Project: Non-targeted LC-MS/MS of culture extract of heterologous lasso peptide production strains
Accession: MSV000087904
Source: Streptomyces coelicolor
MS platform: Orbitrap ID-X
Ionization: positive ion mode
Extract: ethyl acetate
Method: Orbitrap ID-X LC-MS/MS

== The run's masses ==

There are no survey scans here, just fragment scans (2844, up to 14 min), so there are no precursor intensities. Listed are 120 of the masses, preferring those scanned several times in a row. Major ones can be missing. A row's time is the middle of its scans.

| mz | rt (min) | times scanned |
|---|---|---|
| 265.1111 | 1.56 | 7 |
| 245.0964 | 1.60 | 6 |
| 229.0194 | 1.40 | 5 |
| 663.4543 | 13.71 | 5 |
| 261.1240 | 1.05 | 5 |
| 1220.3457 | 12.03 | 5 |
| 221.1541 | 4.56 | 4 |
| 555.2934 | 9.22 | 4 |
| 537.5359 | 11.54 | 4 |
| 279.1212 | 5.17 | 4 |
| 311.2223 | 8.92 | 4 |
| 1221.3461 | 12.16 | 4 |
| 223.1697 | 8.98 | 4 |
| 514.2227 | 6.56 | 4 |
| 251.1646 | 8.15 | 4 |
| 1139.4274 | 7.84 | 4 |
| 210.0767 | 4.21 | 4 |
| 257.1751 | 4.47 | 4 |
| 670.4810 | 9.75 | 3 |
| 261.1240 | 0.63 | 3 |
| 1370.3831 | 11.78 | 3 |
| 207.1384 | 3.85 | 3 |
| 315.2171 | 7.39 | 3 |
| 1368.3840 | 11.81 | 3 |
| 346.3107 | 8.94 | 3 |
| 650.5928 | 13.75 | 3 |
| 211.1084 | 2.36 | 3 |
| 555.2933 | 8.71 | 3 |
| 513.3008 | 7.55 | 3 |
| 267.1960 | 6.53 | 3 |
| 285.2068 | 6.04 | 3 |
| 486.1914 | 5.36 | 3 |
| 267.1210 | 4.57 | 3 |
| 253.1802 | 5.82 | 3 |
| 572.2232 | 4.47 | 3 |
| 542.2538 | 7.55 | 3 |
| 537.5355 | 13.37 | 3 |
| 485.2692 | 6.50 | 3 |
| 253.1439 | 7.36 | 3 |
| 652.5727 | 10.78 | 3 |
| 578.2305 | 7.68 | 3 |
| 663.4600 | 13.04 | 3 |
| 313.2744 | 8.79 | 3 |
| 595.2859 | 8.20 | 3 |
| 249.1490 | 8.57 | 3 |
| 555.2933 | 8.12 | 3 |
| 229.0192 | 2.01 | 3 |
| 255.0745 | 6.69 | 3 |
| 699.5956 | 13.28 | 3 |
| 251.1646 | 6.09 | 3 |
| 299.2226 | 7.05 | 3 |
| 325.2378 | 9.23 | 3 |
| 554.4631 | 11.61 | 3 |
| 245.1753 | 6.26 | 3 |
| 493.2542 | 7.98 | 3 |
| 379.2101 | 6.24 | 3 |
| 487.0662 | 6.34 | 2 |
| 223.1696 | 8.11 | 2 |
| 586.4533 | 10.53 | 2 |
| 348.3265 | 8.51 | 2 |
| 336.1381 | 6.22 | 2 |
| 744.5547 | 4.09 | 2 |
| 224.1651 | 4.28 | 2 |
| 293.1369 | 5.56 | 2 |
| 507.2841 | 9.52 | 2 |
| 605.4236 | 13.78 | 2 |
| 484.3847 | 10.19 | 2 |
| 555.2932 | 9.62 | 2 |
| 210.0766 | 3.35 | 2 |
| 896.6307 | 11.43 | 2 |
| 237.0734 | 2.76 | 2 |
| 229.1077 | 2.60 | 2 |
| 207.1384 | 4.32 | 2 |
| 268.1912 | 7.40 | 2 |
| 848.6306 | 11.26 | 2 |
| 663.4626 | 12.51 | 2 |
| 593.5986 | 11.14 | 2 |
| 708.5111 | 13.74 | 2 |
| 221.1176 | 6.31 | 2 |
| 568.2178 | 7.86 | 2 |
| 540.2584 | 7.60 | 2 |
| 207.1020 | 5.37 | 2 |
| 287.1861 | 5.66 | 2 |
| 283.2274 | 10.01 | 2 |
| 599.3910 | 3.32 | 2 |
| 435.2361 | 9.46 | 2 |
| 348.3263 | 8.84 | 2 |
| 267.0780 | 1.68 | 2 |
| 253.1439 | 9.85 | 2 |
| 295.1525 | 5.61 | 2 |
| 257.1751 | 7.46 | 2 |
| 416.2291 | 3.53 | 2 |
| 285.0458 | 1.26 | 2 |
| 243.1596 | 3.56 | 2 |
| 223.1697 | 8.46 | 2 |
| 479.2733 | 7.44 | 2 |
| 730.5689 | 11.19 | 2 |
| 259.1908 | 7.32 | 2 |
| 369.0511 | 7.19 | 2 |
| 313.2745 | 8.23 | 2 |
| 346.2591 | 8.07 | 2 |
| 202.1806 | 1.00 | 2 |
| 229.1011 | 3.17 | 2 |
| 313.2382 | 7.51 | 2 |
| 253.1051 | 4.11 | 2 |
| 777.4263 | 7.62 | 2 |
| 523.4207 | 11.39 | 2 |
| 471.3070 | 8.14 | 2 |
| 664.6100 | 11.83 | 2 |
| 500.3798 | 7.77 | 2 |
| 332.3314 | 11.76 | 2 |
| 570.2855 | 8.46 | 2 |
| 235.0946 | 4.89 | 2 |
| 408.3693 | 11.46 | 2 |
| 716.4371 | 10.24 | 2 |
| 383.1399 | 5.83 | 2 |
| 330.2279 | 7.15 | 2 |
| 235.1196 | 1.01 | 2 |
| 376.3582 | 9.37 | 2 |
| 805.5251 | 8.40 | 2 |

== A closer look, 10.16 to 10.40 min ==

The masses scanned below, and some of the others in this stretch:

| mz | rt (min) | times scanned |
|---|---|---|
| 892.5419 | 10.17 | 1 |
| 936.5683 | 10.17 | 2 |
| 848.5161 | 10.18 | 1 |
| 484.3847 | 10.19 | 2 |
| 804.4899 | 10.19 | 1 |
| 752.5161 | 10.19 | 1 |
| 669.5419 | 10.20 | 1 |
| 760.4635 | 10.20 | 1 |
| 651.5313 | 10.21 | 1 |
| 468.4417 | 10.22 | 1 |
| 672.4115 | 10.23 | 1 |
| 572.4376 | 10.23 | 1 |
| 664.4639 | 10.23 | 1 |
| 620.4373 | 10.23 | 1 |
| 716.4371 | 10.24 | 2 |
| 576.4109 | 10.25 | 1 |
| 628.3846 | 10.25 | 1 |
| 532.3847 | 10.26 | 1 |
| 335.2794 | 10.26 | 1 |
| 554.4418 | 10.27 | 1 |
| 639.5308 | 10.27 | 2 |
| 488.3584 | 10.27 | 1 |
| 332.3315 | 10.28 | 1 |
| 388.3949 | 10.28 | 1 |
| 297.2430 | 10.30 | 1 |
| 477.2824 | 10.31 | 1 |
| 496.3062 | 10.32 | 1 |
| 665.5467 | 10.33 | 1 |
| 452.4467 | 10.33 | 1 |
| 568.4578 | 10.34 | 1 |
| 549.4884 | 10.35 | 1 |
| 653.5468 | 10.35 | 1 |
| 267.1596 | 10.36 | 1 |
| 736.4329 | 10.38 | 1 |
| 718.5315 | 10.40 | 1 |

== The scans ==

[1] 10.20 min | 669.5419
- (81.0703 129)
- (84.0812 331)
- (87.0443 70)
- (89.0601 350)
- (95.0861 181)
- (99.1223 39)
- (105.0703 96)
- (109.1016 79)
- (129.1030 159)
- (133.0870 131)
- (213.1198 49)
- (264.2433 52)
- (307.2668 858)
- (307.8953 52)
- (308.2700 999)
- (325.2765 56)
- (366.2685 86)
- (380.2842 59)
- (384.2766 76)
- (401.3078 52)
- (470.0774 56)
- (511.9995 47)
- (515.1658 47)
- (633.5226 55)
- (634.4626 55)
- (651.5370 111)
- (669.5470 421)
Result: By mass alone: 109.1016 C8H13+, 105.0703 C8H9+, 95.0861 C7H11+, 89.0601 C4H9O2+, 87.0443 C4H7O2+, 84.0812 C5H10N+, 81.0703 C6H9+.

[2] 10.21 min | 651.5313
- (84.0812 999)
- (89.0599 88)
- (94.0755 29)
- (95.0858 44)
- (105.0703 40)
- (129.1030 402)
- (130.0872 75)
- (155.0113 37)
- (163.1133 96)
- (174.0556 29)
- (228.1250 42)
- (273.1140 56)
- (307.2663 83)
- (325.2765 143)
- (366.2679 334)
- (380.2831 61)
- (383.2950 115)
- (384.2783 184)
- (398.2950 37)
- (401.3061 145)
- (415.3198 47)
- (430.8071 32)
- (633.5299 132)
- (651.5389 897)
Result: By mass alone: 89.0599 C4H9O2+, 84.0812 C5H10N+.

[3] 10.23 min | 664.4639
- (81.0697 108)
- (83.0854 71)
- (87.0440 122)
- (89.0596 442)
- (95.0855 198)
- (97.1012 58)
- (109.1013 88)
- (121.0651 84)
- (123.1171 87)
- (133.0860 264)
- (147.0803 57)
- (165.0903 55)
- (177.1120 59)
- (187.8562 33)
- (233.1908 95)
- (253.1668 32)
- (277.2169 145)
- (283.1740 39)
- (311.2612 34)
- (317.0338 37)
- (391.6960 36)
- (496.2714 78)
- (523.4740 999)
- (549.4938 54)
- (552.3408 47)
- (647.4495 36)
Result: Ion C34H66NO11+, likely [M+NH4]+ of C34H62O11; structure open. This scan alone may not settle the call.
Fragment ions:
81.0697 C6H9+
83.0854 C6H11+
87.0440 C4H7O2+
89.0596 C4H9O2+
95.0855 C7H11+
97.1012 C7H13+
109.1013 C8H13+
121.0651 C8H9O+
123.1171 C9H15+
133.0860 C6H13O3+
147.0803 C10H11O+
165.0903 C10H13O2+
177.1120 C8H17O4+
233.1908 C16H25O+
277.2169 C18H29O2+
Ranked candidates for C34H62O11 [M+NH4]+:
0.34 Oxtoxynol-10, CC(C)(C)CC(C)(C)c1ccc(OCCOCCOCCOCCOCCOCCOCCOCCOCCOCCO)cc1
0.08 CCCCCCCCc1ccc(OCCOCCOCCOCCOCCOCCOCCOCCOCCOCCO)cc1
0.58 not listed

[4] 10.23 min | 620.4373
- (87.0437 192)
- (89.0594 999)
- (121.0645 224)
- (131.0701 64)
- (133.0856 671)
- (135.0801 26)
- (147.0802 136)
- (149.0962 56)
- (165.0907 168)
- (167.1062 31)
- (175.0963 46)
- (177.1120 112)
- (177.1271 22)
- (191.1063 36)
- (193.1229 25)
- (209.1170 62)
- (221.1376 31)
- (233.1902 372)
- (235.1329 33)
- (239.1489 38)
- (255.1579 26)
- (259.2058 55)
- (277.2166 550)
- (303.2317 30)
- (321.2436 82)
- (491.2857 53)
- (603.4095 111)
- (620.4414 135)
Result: Level 3: related to the [M+NH4]+ ion of Nonoxynol-9, CCCCCCCCCc1ccc(OCCOCCOCCOCCOCCOCCOCCOCCOCCO)cc1, with -CH2 (-14.0157 Da). So [M+NH4]+ of C32H58O10. Probably one CH2 fewer (demethylated form or lower homolog); the site is not known. The formula is firmer than the structure.
Fragment ions:
87.0437 C4H7O2+
89.0594 C4H9O2+
121.0645 C8H9O+
131.0701 C6H11O3+
133.0856 C6H13O3+
135.0801 C9H11O+
147.0802 C10H11O+
149.0962 C10H13O+
165.0907 C10H13O2+
175.0963 C8H15O4+
177.1120 C8H17O4+
191.1063 C12H15O2+
193.1229 C12H17O2+
209.1170 C12H17O3+
221.1376 C10H21O5+
233.1902 C16H25O+
259.2058 C18H27O+
277.2166 C18H29O2+
491.2857 C24H43O10+
603.4095 C32H59O10+
620.4414 C32H62NO10+ (precursor)

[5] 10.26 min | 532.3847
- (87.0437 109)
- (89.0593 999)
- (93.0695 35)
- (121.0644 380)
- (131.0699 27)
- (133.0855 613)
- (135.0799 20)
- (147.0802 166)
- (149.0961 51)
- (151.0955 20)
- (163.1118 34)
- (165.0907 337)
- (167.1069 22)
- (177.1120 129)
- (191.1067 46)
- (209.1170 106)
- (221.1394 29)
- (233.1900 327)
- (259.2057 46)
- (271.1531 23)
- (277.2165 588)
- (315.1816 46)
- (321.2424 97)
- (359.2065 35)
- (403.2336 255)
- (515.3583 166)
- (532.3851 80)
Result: Likely CC(C)(C)CC(C)(C)c1ccc(OCCOCCOCCOCCOCCOCCOCCO)cc1 (C28H50O8, [M+NH4]+).
Fragment ions:
87.0437 C4H7O2+
121.0644 C8H9O+
147.0802 C10H11O+
149.0961 C10H13O+
165.0907 C10H13O2+
191.1067 C12H15O2+
209.1170 C12H17O3+
233.1900 C16H25O+ from *CCOc1ccc(C(C)(C)CC(C)(C)C)cc1
259.2057 C18H27O+
277.2165 C18H29O2+ from *CCOCCOc1ccc(C(C)(C)CC(C)(C)C)cc1
403.2336 C20H35O8+ from *c1ccc(OCCOCCOCCOCCOCCOCCOCCO)cc1
515.3583 C28H51O8+
532.3851 C28H54NO8+ (precursor)
Ranked candidates for C28H50O8 [M+NH4]+:
0.74 CC(C)(C)CC(C)(C)c1ccc(OCCOCCOCCOCCOCCOCCOCCO)cc1
0.26 not listed

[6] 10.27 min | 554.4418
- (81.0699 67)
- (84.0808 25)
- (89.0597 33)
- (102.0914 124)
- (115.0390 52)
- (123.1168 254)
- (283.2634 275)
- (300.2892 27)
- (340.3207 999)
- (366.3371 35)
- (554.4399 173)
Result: Ion formula C32H60NO6+; adduct and structure open.
Fragment ions:
81.0699 C6H9+
102.0914 C5H12NO+
115.0390 C5H7O3+
123.1168 C9H15+
283.2634 C18H35O2+
340.3207 C21H42NO2+
554.4399 C32H60NO6+ (precursor)

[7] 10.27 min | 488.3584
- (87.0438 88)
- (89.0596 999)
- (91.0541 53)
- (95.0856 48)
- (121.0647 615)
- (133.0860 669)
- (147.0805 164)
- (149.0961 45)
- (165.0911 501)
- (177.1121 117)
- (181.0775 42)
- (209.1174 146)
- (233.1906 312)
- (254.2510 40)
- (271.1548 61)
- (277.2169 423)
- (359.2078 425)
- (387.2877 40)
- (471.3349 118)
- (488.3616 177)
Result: Likely CC(C)(C)CC(C)(C)c1ccc(OCCOCCOCCOCCOCCOCCO)cc1 (C26H46O7, [M+NH4]+).
Fragment ions:
87.0438 C4H7O2+
91.0541 C7H7+
95.0856 C7H11+
121.0647 C8H9O+
147.0805 C10H11O+
149.0961 C10H13O+
165.0911 C10H13O2+
209.1174 C12H17O3+
233.1906 C16H25O+ from *CCOc1ccc(C(C)(C)CC(C)(C)C)cc1
271.1548 C14H23O5+
488.3616 C26H50NO7+ (precursor)
Ranked candidates for C26H46O7 [M+NH4]+:
0.77 CC(C)(C)CC(C)(C)c1ccc(OCCOCCOCCOCCOCCOCCO)cc1
0.23 not listed

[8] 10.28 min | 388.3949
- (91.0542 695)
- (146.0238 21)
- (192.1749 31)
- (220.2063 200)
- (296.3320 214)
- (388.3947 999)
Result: Ion formula C27H50N+; adduct and structure open.
Fragment ions:
91.0542 C7H7+
192.1749 C13H22N+
220.2063 C15H26N+
296.3320 C20H42N+
388.3947 C27H50N+ (precursor)

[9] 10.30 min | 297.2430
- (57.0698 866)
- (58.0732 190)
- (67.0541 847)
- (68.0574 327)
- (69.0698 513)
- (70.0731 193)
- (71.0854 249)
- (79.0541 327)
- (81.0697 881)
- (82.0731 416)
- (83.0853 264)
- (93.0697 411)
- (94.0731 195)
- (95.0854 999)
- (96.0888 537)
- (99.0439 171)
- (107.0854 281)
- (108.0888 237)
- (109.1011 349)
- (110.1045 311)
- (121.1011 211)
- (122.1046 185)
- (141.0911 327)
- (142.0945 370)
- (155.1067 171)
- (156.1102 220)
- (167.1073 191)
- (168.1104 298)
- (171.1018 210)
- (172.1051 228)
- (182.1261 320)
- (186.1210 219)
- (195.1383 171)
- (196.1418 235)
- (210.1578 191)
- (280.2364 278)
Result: Ion formula C18H33O3+; adduct and structure open.
Fragment ions:
57.0698 C4H9+
67.0541 C5H7+
69.0698 C5H9+
71.0854 C5H11+
79.0541 C6H7+
81.0697 C6H9+
83.0853 C6H11+
93.0697 C7H9+
95.0854 C7H11+
99.0439 C5H7O2+
107.0854 C8H11+
109.1011 C8H13+
121.1011 C9H13+
141.0911 C8H13O2+
155.1067 C9H15O2+
167.1073 C10H15O2+
171.1018 C9H15O3+
195.1383 C12H19O2+

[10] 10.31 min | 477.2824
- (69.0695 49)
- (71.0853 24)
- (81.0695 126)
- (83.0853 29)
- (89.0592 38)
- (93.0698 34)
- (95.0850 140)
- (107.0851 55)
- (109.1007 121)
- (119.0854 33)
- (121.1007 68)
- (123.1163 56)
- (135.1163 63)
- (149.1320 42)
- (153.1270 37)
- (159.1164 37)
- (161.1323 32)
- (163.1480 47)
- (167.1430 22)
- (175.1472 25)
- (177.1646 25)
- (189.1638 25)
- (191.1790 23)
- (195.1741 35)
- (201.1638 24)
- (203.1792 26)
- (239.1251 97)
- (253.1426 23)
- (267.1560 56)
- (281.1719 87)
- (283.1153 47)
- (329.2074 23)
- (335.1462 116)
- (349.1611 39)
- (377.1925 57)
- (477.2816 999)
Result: Tentative formulas, best first: C25H42NaO7+ 0.17. By mass alone: 167.1430 C11H19O+, 163.1480 C12H19+, 161.1323 C12H17+, 159.1164 C12H15+, 153.1270 C10H17O+, 149.1320 C11H17+, 135.1163 C10H15+, 123.1163 C9H15+, 121.1007 C9H13+, 119.0854 C9H11+, 109.1007 C8H13+, 107.0851 C8H11+, 95.0850 C7H11+, 93.0698 C7H9+, 89.0592 C4H9O2+, 83.0853 C6H11+, 81.0695 C6H9+, 71.0853 C5H11+, 69.0695 C5H9+.

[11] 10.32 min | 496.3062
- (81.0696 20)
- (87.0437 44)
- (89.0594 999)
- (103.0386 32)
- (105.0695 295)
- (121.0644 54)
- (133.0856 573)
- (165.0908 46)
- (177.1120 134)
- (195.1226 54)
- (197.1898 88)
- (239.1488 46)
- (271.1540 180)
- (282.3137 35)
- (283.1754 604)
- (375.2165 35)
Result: Tentative formulas, best first: C23H47NO8P+ 0.11. By mass alone: 133.0856 C6H13O3+, 121.0644 C8H9O+, 105.0695 C8H9+, 89.0594 C4H9O2+.

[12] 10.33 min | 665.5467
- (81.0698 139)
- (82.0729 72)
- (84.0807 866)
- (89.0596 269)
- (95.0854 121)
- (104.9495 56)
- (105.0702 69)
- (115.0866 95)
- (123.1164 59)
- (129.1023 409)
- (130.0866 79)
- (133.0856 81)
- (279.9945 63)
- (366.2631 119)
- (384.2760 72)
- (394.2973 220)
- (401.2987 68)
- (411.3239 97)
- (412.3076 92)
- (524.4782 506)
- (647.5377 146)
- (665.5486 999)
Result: By mass alone: 133.0856 C6H13O3+, 130.0866 C6H12NO2+, 129.1023 C6H13N2O+, 123.1164 C9H15+, 115.0866 C5H11N2O+, 105.0702 C8H9+, 95.0854 C7H11+, 89.0596 C4H9O2+, 84.0807 C5H10N+, 81.0698 C6H9+.

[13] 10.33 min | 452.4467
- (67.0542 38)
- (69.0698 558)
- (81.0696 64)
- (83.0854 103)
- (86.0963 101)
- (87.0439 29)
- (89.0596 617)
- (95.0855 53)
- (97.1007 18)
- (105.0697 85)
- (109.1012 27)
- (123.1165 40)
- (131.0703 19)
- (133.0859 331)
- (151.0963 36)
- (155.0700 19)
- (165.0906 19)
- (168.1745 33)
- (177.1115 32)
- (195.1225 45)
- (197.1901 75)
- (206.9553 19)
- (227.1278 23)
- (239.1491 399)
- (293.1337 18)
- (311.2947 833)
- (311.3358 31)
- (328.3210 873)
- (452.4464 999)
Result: Ion formula probably C29H58NO2+.
Fragment ions:
67.0542 C5H7+
69.0698 C5H9+
81.0696 C6H9+
83.0854 C6H11+
86.0963 C5H12N+
95.0855 C7H11+
105.0697 C8H9+
123.1165 C9H15+
197.1901 C13H25O+
311.2947 C20H39O2+
328.3210 C20H42NO2+
452.4464 C29H58NO2+ (precursor)

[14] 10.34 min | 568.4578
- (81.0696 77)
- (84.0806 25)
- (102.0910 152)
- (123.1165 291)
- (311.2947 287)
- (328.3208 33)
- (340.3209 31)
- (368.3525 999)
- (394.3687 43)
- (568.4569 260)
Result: Ion formula C33H62NO6+; adduct and structure open.
Fragment ions:
81.0696 C6H9+
102.0910 C5H12NO+
123.1165 C9H15+
311.2947 C20H39O2+
368.3525 C23H46NO2+
394.3687 C25H48NO2+
568.4569 C33H62NO6+ (precursor)

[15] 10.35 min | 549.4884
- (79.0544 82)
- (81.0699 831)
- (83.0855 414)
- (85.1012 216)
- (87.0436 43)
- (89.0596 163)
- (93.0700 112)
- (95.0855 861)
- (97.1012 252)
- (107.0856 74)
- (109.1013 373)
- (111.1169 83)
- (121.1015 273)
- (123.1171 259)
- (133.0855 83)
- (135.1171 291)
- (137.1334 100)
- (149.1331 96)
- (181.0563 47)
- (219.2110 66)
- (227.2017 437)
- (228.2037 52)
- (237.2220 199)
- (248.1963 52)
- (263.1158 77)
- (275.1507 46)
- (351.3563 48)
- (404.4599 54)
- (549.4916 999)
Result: By mass alone: 135.1171 C10H15+, 133.0855 C6H13O3+, 123.1171 C9H15+, 121.1015 C9H13+, 111.1169 C8H15+, 109.1013 C8H13+, 107.0856 C8H11+, 97.1012 C7H13+, 95.0855 C7H11+, 93.0700 C7H9+, 89.0596 C4H9O2+, 87.0436 C4H7O2+, 85.1012 C6H13+, 83.0855 C6H11+, 81.0699 C6H9+, 79.0544 C6H7+.

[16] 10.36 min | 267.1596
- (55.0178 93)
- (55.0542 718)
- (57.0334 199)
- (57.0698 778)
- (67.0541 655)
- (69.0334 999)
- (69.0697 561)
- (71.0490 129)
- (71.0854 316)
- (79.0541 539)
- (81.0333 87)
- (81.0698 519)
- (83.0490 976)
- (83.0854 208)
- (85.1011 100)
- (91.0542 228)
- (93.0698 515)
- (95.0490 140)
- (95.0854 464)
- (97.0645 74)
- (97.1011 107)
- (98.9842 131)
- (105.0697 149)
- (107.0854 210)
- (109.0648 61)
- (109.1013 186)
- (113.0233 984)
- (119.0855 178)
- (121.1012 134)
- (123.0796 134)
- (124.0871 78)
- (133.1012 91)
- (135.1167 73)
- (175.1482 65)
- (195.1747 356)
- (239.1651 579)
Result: Ion C15H23O4+, likely [M+H]+ of C15H22O4; structure open.
Fragment ions:
55.0178 C3H3O+
55.0542 C4H7+
57.0334 C3H5O+
57.0698 C4H9+
67.0541 C5H7+
69.0334 C4H5O+
69.0697 C5H9+
71.0490 C4H7O+
71.0854 C5H11+
79.0541 C6H7+
81.0333 C5H5O+
81.0698 C6H9+
83.0490 C5H7O+
83.0854 C6H11+
85.1011 C6H13+
91.0542 C7H7+
93.0698 C7H9+
95.0490 C6H7O+
95.0854 C7H11+
97.0645 C6H9O+
97.1011 C7H13+
105.0697 C8H9+
107.0854 C8H11+
109.0648 C7H9O+
109.1013 C8H13+
113.0233 C5H5O3+
119.0855 C9H11+
121.1012 C9H13+
123.0796 C8H11O+
133.1012 C10H13+
135.1167 C10H15+
175.1482 C13H19+
195.1747 C13H23O+
Ranked candidates:
0.26 Agglomerin, C=C1OC(=O)C(C(=O)CCCCCCCCC)=C1O as [M+H]+
0.04 4-decanoyl-3-hydroxy-2-(hydroxymethyl)-2H-furan-5-one, CCCCCCCCCC(=O)C1=C(O)C(CO)OC1=O as [M+H-H2O]+
0.70 not listed

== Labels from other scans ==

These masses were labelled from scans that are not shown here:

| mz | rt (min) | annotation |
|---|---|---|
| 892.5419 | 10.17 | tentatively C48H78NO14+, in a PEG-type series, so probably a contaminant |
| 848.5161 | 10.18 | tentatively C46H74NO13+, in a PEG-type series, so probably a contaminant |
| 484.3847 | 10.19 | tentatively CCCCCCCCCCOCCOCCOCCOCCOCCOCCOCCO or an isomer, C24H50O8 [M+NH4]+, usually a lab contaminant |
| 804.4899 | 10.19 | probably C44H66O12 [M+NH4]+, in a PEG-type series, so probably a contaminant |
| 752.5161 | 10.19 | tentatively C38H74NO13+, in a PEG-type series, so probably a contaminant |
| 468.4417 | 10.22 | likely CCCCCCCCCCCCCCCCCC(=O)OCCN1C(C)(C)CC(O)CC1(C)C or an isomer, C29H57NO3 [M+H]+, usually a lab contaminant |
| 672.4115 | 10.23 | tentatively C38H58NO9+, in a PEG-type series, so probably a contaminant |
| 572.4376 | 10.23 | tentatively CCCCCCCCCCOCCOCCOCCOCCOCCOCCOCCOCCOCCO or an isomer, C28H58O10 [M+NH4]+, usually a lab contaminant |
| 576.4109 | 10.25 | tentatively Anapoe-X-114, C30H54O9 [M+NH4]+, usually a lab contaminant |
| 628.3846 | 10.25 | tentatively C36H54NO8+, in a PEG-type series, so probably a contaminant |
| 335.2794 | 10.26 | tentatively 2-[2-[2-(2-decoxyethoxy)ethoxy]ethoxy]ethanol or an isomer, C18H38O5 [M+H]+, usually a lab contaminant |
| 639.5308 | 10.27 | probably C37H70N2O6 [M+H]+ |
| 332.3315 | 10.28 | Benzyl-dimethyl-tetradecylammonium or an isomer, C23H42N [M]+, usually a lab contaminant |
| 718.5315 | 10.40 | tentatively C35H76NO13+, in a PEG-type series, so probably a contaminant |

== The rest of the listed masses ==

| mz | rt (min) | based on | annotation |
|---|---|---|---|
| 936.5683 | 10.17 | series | likely a PEG-type polymer or detergent, in a series 44.026 Da apart in neutral mass |
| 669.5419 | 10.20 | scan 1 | unknown |
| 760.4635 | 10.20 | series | likely a PEG-type polymer or detergent, in a series 44.026 Da apart in neutral mass |
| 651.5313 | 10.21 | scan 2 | unknown |
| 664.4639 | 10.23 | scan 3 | probably C34H62O11 [M+NH4]+, in a PEG-type series, so probably a contaminant |
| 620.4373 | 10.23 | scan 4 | probably C32H58O10 [M+NH4]+, in a PEG-type series, so probably a contaminant |
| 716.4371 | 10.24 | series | likely a PEG-type polymer or detergent, in a series 44.026 Da apart in neutral mass |
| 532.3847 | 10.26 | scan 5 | likely CC(C)(C)CC(C)(C)c1ccc(OCCOCCOCCOCCOCCOCCOCCO)cc1, C28H50O8 [M+NH4]+, usually a lab contaminant |
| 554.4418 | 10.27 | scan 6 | C32H60NO6+ |
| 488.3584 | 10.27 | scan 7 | likely CC(C)(C)CC(C)(C)c1ccc(OCCOCCOCCOCCOCCOCCO)cc1, C26H46O7 [M+NH4]+, usually a lab contaminant |
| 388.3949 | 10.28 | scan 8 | C27H50N+ |
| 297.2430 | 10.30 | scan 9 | C18H33O3+ |
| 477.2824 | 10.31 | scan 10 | unknown |
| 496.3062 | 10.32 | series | likely a PEG-type polymer or detergent, in a series 44.026 Da apart in neutral mass |
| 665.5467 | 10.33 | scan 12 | unknown |
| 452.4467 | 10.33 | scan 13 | tentatively C29H58NO2+ |
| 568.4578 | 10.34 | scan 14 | C33H62NO6+ |
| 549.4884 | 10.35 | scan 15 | unknown |
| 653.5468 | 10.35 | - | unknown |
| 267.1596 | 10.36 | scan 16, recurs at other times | probably C15H22O4 [M+H]+ (perhaps background, or a peak's tail) |
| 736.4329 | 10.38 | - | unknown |